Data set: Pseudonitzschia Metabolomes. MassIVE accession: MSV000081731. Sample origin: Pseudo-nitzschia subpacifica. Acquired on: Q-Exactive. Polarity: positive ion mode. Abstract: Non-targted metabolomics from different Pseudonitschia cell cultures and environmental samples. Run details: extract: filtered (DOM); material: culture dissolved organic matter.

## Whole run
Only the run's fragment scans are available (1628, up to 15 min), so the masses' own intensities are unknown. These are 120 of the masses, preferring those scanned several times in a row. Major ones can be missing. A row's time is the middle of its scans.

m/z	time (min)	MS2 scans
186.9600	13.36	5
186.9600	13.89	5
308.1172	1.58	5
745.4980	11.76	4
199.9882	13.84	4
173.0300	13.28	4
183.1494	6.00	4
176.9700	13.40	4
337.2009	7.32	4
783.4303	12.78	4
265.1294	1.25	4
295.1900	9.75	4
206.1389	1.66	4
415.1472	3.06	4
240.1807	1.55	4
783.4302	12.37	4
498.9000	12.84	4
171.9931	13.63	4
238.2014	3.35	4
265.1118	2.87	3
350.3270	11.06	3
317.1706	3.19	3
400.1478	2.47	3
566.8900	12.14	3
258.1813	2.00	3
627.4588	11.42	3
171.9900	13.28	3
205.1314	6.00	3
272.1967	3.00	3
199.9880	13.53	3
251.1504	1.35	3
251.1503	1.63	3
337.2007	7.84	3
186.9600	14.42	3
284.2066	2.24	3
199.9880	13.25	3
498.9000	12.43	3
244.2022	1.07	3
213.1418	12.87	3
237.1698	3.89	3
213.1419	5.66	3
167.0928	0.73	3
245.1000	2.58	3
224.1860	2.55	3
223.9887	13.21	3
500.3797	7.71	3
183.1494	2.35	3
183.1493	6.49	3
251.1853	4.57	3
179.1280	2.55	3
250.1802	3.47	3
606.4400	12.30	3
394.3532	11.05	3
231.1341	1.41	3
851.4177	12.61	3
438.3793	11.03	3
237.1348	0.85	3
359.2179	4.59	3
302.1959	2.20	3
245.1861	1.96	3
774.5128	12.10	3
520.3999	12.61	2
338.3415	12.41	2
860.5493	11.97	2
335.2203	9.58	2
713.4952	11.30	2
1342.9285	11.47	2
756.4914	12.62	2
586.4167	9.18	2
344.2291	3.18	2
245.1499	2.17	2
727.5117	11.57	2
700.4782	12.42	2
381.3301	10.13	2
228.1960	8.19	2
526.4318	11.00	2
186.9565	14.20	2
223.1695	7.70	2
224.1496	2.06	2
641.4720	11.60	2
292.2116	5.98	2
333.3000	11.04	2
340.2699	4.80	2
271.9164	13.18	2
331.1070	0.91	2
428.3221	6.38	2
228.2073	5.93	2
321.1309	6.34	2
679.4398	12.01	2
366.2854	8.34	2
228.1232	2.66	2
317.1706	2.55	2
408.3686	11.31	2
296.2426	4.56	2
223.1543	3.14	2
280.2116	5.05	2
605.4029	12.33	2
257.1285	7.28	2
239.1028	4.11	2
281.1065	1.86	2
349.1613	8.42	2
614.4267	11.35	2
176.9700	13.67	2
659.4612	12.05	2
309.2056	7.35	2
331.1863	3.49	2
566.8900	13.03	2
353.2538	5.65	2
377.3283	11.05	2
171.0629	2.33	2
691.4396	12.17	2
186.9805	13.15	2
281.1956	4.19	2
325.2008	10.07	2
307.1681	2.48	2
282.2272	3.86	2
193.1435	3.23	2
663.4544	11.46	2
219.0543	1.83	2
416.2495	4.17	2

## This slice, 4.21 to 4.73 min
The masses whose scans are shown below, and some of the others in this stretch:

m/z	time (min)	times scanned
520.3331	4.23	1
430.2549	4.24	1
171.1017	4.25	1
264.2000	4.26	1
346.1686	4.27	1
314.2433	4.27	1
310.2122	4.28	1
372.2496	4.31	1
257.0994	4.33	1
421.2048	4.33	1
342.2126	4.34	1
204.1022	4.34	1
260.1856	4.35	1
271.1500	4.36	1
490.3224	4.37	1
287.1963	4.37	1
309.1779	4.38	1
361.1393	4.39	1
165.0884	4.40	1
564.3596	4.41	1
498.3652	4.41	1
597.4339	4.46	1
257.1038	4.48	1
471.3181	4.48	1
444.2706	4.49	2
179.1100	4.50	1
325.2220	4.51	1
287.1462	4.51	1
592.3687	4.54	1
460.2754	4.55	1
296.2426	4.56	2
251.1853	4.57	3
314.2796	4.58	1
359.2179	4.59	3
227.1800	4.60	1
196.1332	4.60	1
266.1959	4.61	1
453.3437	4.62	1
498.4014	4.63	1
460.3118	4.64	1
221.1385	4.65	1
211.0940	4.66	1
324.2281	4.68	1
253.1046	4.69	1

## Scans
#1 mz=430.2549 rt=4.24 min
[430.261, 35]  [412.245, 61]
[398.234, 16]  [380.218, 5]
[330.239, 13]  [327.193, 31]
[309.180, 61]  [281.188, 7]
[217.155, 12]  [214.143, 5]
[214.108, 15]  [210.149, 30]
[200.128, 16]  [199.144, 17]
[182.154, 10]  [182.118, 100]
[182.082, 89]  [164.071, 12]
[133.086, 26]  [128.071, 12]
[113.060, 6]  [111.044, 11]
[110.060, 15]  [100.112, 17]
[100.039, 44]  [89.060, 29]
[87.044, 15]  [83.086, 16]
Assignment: Likely formula C20H35N3O7 ([M+H]+, ion C20H36N3O7+). Confidence 0.85.
Peak formulas, by exact mass: 83.086: C6H11+ | 87.044: C4H7O2+ | 89.060: C4H9O2+ | 100.039: C4H6NO2+ | 100.112: C6H14N+ | 110.060: C6H8NO+ | 111.044: C6H7O2+ | 113.060: C6H9O2+ | 128.071: C6H10NO2+ | 133.086: C6H13O3+ | 164.071: C9H10NO2+ | 182.082: C9H12NO3+ | 182.118: C10H16NO2+ | 182.154: C11H20NO+ | 199.144: C10H19N2O2+ | 200.128: C10H18NO3+ | 210.149: C12H20NO2+ | 214.108: C10H16NO4+ | 217.155: C10H21N2O3+ | 309.180: C16H25N2O4+ | 327.193: C16H27N2O5+ | 330.239: C16H32N3O4+ | 380.218: C19H30N3O5+ | 412.245: C20H34N3O6+ (loss of H2O)

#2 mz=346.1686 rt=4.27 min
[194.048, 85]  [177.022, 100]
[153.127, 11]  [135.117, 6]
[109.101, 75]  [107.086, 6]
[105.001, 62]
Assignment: Best ion formula, uncertain: C16H28NO5S+. Confidence 0.51.
Peak formulas, by exact mass: 105.001: C3H5O2S+ | 107.086: C8H11+ | 109.101: C8H13+ | 135.117: C10H15+ | 153.127: C10H17O+ | 177.022: C6H9O4S+ | 194.048: C6H12NO4S+

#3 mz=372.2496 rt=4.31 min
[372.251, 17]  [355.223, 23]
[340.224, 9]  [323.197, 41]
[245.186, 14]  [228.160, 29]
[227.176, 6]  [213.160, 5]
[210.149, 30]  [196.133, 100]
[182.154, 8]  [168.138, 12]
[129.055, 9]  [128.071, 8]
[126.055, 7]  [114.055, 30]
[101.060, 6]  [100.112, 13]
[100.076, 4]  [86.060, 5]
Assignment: Likely formula C18H33N3O5 ([M+H]+, ion C18H34N3O5+). Confidence 0.92.
Peak formulas, by exact mass: 86.060: C4H8NO+ | 100.076: C5H10NO+ | 100.112: C6H14N+ | 101.060: C5H9O2+ | 114.055: C5H8NO2+ | 126.055: C6H8NO2+ | 128.071: C6H10NO2+ | 129.055: C6H9O3+ | 168.138: C10H18NO+ | 182.154: C11H20NO+ | 196.133: C11H18NO2+ | 210.149: C12H20NO2+ | 213.160: C11H21N2O2+ | 227.176: C12H23N2O2+ | 228.160: C12H22NO3+ | 245.186: C12H25N2O3+ | 323.197: C17H27N2O4+ | 340.224: C17H30N3O4+ (loss of CH4O) | 355.223: C18H31N2O5+ (loss of NH3) | 372.251: C18H34N3O5+ (precursor)

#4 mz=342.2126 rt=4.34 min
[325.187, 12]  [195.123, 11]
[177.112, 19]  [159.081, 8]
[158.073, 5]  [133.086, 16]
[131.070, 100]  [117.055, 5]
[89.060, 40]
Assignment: Likely formula C14H28O8 ([M+NH4]+, ion C14H32NO8+). Confidence 0.98.
Peak formulas, by exact mass: 89.060: C4H9O2+ | 117.055: C5H9O3+ | 131.070: C6H11O3+ | 133.086: C6H13O3+ | 159.081: C11H11O+ | 177.112: C8H17O4+ | 195.123: C8H19O5+ | 325.187: C14H29O8+ (loss of NH3)
Possible structures for C14H28O8 [M+NH4]+ (probability): COC(=O)CCOCCOCCOCCOCCOCCO 8% | formylmethyl hexaethylene glycol, O=CCOCCOCCOCCOCCOCCOCCO 7% | not listed 85%

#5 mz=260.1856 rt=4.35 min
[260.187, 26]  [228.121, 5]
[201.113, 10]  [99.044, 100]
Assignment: Ion formula C13H26NO4+; adduct and structure open. Confidence 1.00.
Peak formulas, by exact mass: 99.044: C5H7O2+ | 201.113: C10H17O4+ (loss of C3H9N) | 260.187: C13H26NO4+ (precursor)
Possible structures for C13H26NO4 [M]+ (probability): [4-carboxy-3-(3-methylbutanoyloxy)butyl]-trimethylazanium, CC(C)CC(=O)OC(CC[N+](C)(C)C)CC(=O)O 9% | (4-carboxy-3-pentanoyloxybutyl)-trimethylazanium, CCCCC(=O)OC(CC[N+](C)(C)C)CC(=O)O 5% | not listed 86%

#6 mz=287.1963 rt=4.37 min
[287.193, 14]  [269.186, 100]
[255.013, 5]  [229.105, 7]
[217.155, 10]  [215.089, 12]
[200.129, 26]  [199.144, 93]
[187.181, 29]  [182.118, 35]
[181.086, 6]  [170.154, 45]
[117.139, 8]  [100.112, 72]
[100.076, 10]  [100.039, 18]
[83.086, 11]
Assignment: Likely formula C14H26N2O4 ([M+H]+, ion C14H27N2O4+). Confidence 0.98.
Peak formulas, by exact mass: 83.086: C6H11+ | 100.039: C4H6NO2+ | 100.076: C5H10NO+ | 100.112: C6H14N+ | 117.139: C6H17N2+ | 170.154: C10H20NO+ | 182.118: C10H16NO2+ | 187.181: C10H23N2O+ | 199.144: C10H19N2O2+ (loss of C4H8O2) | 200.129: C10H18NO3+ (loss of C4H9NO) | 217.155: C10H21N2O3+ (loss of C4H6O) | 269.186: C14H25N2O3+ (loss of H2O)

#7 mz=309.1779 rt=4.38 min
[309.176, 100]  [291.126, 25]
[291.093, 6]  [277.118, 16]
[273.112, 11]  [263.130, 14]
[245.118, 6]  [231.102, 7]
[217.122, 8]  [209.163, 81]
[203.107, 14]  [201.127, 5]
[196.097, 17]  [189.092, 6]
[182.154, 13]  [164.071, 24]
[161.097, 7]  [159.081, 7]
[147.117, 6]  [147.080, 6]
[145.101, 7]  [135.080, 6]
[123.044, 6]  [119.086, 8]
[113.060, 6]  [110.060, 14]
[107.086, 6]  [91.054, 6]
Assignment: Comes out with scan 6, and together they fit one molecule, C14H26N2O4, as [M+H]+ there and [M+Na]+ here. From this scan alone: By mass alone: 113.060 C6H9O2+, 110.060 C6H8NO+, 107.086 C8H11+, 91.054 C7H7+. No formula scored well. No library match.

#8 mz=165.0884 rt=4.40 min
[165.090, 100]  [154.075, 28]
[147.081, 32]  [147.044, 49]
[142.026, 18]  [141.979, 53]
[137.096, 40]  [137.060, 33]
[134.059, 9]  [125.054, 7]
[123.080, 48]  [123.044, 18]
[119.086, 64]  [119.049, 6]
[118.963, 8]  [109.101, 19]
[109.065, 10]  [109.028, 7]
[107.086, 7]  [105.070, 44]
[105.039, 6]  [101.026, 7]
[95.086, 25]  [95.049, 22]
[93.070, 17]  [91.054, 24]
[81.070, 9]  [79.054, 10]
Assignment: Ion formula C6H9N6+; adduct and structure open. Another ion of the same compound would help confirm this.

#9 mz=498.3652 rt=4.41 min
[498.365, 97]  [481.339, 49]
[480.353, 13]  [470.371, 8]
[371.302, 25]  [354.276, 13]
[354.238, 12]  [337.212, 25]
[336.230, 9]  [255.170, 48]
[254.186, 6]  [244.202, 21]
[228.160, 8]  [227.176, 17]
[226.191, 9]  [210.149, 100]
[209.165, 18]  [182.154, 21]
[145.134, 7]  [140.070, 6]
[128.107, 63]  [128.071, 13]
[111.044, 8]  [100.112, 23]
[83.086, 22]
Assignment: Likely formula C25H47N5O5 ([M+H]+, ion C25H48N5O5+). Confidence 0.98.
Peak formulas, by exact mass: 83.086: C6H11+ | 100.112: C6H14N+ | 111.044: C6H7O2+ | 128.071: C6H10NO2+ | 128.107: C7H14NO+ | 140.070: C7H10NO2+ | 145.134: C7H17N2O+ | 182.154: C11H20NO+ | 209.165: C12H21N2O+ | 210.149: C12H20NO2+ | 226.191: C12H24N3O+ | 227.176: C12H23N2O2+ | 228.160: C12H22NO3+ | 244.202: C12H26N3O2+ | 254.186: C13H24N3O2+ | 255.170: C13H23N2O3+ | 337.212: C18H29N2O4+ | 354.238: C18H32N3O4+ | 354.276: C19H36N3O3+ | 371.302: C19H39N4O3+ | 470.371: C24H48N5O4+ (loss of CO) | 480.353: C25H46N5O4+ (loss of H2O) | 481.339: C25H45N4O5+ (loss of NH3) | 498.365: C25H48N5O5+ (precursor)

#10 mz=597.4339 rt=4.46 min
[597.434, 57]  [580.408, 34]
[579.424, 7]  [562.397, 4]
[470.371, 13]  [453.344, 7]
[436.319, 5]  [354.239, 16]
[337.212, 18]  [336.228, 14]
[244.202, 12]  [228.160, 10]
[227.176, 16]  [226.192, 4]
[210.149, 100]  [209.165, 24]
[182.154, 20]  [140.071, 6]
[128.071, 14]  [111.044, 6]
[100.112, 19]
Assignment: Likely formula C30H56N6O6 ([M+H]+, ion C30H57N6O6+). Confidence 0.95.
Peak formulas, by exact mass: 100.112: C6H14N+ | 111.044: C6H7O2+ | 128.071: C6H10NO2+ | 140.071: C7H10NO2+ | 182.154: C11H20NO+ | 209.165: C12H21N2O+ | 210.149: C12H20NO2+ | 226.192: C12H24N3O+ | 227.176: C12H23N2O2+ | 228.160: C12H22NO3+ | 244.202: C12H26N3O2+ | 336.228: C18H30N3O3+ | 337.212: C18H29N2O4+ | 354.239: C18H32N3O4+ | 453.344: C24H45N4O4+ | 470.371: C24H48N5O4+ | 562.397: C30H52N5O5+ (loss of H2O + NH3) | 579.424: C30H55N6O5+ (loss of H2O) | 580.408: C30H54N5O6+ (loss of NH3) | 597.434: C30H57N6O6+ (precursor)
Possible structures for C30H56N6O6 [M+H]+ (probability): NC(=O)CCCCC(=O)NCCCCCCNC(=O)CCCCC(=O)NCCCCCCNC(=O)CCCCC(N)=O (in silico) 14% | not listed 86%

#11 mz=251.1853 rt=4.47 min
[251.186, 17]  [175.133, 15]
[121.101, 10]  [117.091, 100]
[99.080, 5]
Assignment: Likely formula C12H26O5 ([M+H]+, ion C12H27O5+). Confidence 0.97. Class: Organooxygen compounds.
Peak formulas, by exact mass: 99.080: C6H11O+ | 117.091: C6H13O2+ | 121.101: C9H13+ | 175.133: C9H19O3+ (loss of C3H8O2) | 251.186: C12H27O5+ (precursor)
Possible structures for C12H26O5 [M+H]+ (probability): CC(O)COCC(C)OC(C)COCC(C)O 29% | Tetrapropylene glycol, CC(O)COC(C)COC(C)COC(C)CO 18% | CC(O)COC(C)COCC(C)OCC(C)O 17% | 1-[2-[2-(2-hydroxypropoxy)propoxy]propoxy]propan-2-ol, CC(O)COCC(C)OCC(C)OCC(C)O 9% | 3-[3-[3-(3-hydroxypropoxy)propoxy]propoxy]propan-1-ol, OCCCOCCCOCCCOCCCO 9% | not listed 18%

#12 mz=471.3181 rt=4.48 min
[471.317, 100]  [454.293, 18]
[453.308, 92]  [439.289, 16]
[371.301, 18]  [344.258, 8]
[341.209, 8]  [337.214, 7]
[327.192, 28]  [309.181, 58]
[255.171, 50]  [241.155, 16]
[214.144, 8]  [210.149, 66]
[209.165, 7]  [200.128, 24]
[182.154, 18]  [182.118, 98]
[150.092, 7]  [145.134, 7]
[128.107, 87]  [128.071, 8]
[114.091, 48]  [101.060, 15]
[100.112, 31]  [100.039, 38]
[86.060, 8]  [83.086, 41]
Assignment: Ion formula C23H43N4O6+; adduct and structure open. Confidence 0.91.
Peak formulas, by exact mass: 83.086: C6H11+ | 86.060: C4H8NO+ | 100.039: C4H6NO2+ | 100.112: C6H14N+ | 101.060: C5H9O2+ | 114.091: C6H12NO+ | 128.071: C6H10NO2+ | 128.107: C7H14NO+ | 145.134: C7H17N2O+ | 150.092: C9H12NO+ | 182.118: C10H16NO2+ | 182.154: C11H20NO+ | 200.128: C10H18NO3+ | 209.165: C12H21N2O+ | 210.149: C12H20NO2+ | 214.144: C11H20NO3+ | 241.155: C12H21N2O3+ | 255.171: C13H23N2O3+ | 309.181: C16H25N2O4+ | 327.192: C16H27N2O5+ | 341.209: C17H29N2O5+ | 344.258: C22H34NO2+ | 371.301: C19H39N4O3+ | 453.308: C23H41N4O5+ (loss of H2O) | 454.293: C23H40N3O6+ (loss of NH3) | 471.317: C23H43N4O6+ (precursor)

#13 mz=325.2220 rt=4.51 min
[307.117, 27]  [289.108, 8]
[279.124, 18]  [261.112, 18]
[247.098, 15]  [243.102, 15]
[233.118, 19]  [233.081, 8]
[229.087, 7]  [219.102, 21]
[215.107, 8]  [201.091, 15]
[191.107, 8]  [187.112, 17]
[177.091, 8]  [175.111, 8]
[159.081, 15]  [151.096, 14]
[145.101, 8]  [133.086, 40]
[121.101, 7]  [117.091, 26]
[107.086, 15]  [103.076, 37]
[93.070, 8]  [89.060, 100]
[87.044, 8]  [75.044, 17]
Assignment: Likely formula C15H32O7 ([M+H]+, ion C15H33O7+). Confidence 0.93.
Peak formulas, by exact mass: 75.044: C3H7O2+ | 87.044: C4H7O2+ | 89.060: C4H9O2+ | 93.070: C7H9+ | 103.076: C5H11O2+ | 107.086: C8H11+ | 117.091: C6H13O2+ | 121.101: C9H13+ | 133.086: C6H13O3+ | 145.101: C11H13+ | 151.096: C6H15O4+ | 159.081: C11H11O+ | 175.111: C12H15O+ | 177.091: C11H13O2+

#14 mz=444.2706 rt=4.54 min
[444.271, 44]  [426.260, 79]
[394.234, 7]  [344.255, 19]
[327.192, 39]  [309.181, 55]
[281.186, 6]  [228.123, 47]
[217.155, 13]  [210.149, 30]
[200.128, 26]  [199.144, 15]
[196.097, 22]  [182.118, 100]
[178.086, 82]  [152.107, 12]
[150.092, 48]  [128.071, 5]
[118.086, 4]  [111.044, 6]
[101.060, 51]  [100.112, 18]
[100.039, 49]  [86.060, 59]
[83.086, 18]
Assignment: Likely formula C21H37N3O7 ([M+H]+, ion C21H38N3O7+). Confidence 0.85.
Peak formulas, by exact mass: 83.086: C6H11+ | 86.060: C4H8NO+ | 100.039: C4H6NO2+ | 100.112: C6H14N+ | 101.060: C5H9O2+ | 111.044: C6H7O2+ | 118.086: C5H12NO2+ | 128.071: C6H10NO2+ | 150.092: C9H12NO+ | 152.107: C9H14NO+ | 178.086: C10H12NO2+ | 182.118: C10H16NO2+ | 196.097: C10H14NO3+ | 199.144: C10H19N2O2+ | 200.128: C10H18NO3+ | 210.149: C12H20NO2+ | 217.155: C10H21N2O3+ | 228.123: C11H18NO4+ | 281.186: C15H25N2O3+ | 309.181: C16H25N2O4+ | 327.192: C16H27N2O5+ | 344.255: C17H34N3O4+ | 394.234: C20H32N3O5+ | 426.260: C21H36N3O6+ (loss of H2O) | 444.271: C21H38N3O7+ (precursor)

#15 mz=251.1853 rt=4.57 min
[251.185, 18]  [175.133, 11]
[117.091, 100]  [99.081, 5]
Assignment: Ion formula C12H27O5+; adduct and structure open. Confidence 1.00.
Peak formulas, by exact mass: 99.081: C6H11O+ | 117.091: C6H13O2+ | 175.133: C9H19O3+ (loss of C3H8O2) | 251.185: C12H27O5+ (precursor)

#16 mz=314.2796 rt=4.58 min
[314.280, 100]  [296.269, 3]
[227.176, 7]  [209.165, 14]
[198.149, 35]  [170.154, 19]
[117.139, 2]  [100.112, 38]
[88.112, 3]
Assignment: Likely formula C17H35N3O2 ([M+H]+, ion C17H36N3O2+). Confidence 0.98.
Peak formulas, by exact mass: 88.112: C5H14N+ | 100.112: C6H14N+ | 117.139: C6H17N2+ | 170.154: C10H20NO+ | 198.149: C11H20NO2+ | 227.176: C12H23N2O2+ (loss of C5H13N) | 296.269: C17H34N3O+ (loss of H2O) | 314.280: C17H36N3O2+ (precursor)
Possible structures for C17H35N3O2 [M+H]+ (probability): CCCCCNC(=O)CCCCC(=O)NCCCCCCN (in silico) 20% | not listed 80%

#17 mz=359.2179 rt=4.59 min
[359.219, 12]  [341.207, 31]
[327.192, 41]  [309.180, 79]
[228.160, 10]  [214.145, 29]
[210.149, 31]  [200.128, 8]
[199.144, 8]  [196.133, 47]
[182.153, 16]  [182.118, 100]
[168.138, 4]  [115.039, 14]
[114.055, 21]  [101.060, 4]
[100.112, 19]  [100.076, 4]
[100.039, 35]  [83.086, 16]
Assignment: Likely formula C17H30N2O6 ([M+H]+, ion C17H31N2O6+). Confidence 0.98.
Peak formulas, by exact mass: 83.086: C6H11+ | 100.039: C4H6NO2+ | 100.076: C5H10NO+ | 100.112: C6H14N+ | 101.060: C5H9O2+ | 114.055: C5H8NO2+ | 115.039: C5H7O3+ | 168.138: C10H18NO+ | 182.118: C10H16NO2+ | 196.133: C11H18NO2+ | 199.144: C10H19N2O2+ | 200.128: C10H18NO3+ | 210.149: C12H20NO2+ | 214.145: C11H20NO3+ | 228.160: C12H22NO3+ | 309.180: C16H25N2O4+ | 327.192: C16H27N2O5+ (loss of CH4O) | 341.207: C17H29N2O5+ (loss of H2O) | 359.219: C17H31N2O6+ (precursor)

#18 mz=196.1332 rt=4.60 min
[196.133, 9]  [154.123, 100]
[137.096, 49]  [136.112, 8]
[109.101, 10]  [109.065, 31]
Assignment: Ion formula C11H18NO2+; adduct and structure open. Confidence 1.00.
Peak formulas, by exact mass: 109.065: C7H9O+ (loss of C4H9NO) | 109.101: C8H13+ (loss of C3H5NO2) | 136.112: C9H14N+ (loss of C2H4O2) | 137.096: C9H13O+ (loss of C2H5NO) | 154.123: C9H16NO+ (loss of C2H2O) | 196.133: C11H18NO2+ (precursor)

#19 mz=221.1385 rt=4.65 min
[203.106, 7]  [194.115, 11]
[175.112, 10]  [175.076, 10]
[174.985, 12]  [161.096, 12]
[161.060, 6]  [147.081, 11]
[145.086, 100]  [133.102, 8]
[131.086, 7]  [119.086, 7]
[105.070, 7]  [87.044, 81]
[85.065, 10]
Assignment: Likely formula C10H20O5 ([M+H]+, ion C10H21O5+). A better scan would help confirm this. Confidence 0.92.
Peak formulas, by exact mass: 85.065: C5H9O+ | 87.044: C4H7O2+ | 105.070: C8H9+ | 119.086: C9H11+ | 131.086: C10H11+ | 145.086: C7H13O3+ (loss of C3H8O2)

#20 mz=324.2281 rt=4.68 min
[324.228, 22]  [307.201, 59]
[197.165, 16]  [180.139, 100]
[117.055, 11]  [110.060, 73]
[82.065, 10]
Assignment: Ion formula C17H30N3O3+; adduct and structure open. Confidence 0.97.
Peak formulas, by exact mass: 82.065: C5H8N+ | 110.060: C6H8NO+ | 117.055: C5H9O3+ | 180.139: C11H18NO+ | 197.165: C11H21N2O+ | 307.201: C17H27N2O3+ (loss of NH3) | 324.228: C17H30N3O3+ (precursor)

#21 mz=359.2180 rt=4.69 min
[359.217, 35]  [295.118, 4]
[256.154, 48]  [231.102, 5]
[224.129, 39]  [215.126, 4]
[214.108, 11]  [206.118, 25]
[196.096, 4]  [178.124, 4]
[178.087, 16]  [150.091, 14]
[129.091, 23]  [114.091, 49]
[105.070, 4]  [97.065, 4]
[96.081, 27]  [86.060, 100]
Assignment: Likely formula C17H30N2O6 ([M+H]+, ion C17H31N2O6+). Confidence 0.98.
Peak formulas, by exact mass: 86.060: C4H8NO+ | 96.081: C6H10N+ | 97.065: C6H9O+ | 105.070: C8H9+ | 114.091: C6H12NO+ | 129.091: C7H13O2+ | 150.091: C9H12NO+ | 178.087: C10H12NO2+ | 178.124: C11H16NO+ | 214.108: C10H16NO4+ | 224.129: C12H18NO3+ | 231.102: C14H15O3+ | 256.154: C13H22NO4+ | 359.217: C17H31N2O6+ (precursor)

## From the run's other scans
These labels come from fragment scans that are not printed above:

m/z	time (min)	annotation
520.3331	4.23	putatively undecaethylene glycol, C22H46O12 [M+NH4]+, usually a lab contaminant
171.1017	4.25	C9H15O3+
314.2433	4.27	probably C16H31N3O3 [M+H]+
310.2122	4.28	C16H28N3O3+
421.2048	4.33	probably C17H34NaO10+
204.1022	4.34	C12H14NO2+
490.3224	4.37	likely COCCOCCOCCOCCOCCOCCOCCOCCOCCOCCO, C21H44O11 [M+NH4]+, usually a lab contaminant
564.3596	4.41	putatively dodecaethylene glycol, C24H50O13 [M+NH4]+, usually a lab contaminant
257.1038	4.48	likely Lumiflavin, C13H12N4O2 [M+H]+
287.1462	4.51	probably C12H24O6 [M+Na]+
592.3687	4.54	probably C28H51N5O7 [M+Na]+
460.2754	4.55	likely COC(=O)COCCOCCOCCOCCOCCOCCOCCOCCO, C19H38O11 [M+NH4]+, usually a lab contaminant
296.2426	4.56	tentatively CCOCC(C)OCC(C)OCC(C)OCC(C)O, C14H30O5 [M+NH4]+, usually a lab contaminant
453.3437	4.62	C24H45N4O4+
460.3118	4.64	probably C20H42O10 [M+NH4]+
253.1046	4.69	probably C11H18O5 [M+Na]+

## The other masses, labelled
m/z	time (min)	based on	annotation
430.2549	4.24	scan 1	probably C20H35N3O7 [M+H]+
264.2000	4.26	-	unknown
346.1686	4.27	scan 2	tentatively C16H28NO5S+
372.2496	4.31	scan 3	probably C18H33N3O5 [M+H]+
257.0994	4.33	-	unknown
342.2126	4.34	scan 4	probably C14H28O8 [M+NH4]+
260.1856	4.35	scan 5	C13H26NO4+
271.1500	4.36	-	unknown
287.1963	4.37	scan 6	probably C14H26N2O4 [M+H]+
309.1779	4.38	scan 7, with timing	probably [M+Na]+ of the molecule that gives 287.1963 (C14H26N2O4)
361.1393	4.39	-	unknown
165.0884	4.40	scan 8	probably C6H9N6+
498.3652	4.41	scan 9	probably C25H47N5O5 [M+H]+
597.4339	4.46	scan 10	probably C30H56N6O6 [M+H]+
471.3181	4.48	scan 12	C23H43N4O6+
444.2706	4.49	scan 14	probably C21H37N3O7 [M+H]+
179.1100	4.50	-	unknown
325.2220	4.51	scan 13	probably C15H32O7 [M+H]+
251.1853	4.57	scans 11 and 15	probably C12H26O5 [M+H]+
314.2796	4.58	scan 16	probably C17H35N3O2 [M+H]+
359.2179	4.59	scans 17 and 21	probably C17H30N2O6 [M+H]+
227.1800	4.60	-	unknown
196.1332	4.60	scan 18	C11H18NO2+
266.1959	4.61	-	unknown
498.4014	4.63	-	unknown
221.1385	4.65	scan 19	probably C10H20O5 [M+H]+
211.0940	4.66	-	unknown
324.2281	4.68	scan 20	C17H30N3O3+

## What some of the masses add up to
- At 4.37 min, 2 masses probably come from one molecule, C14H26N2O4: 287.1963 [M+H]+ and 309.1779 [M+Na]+.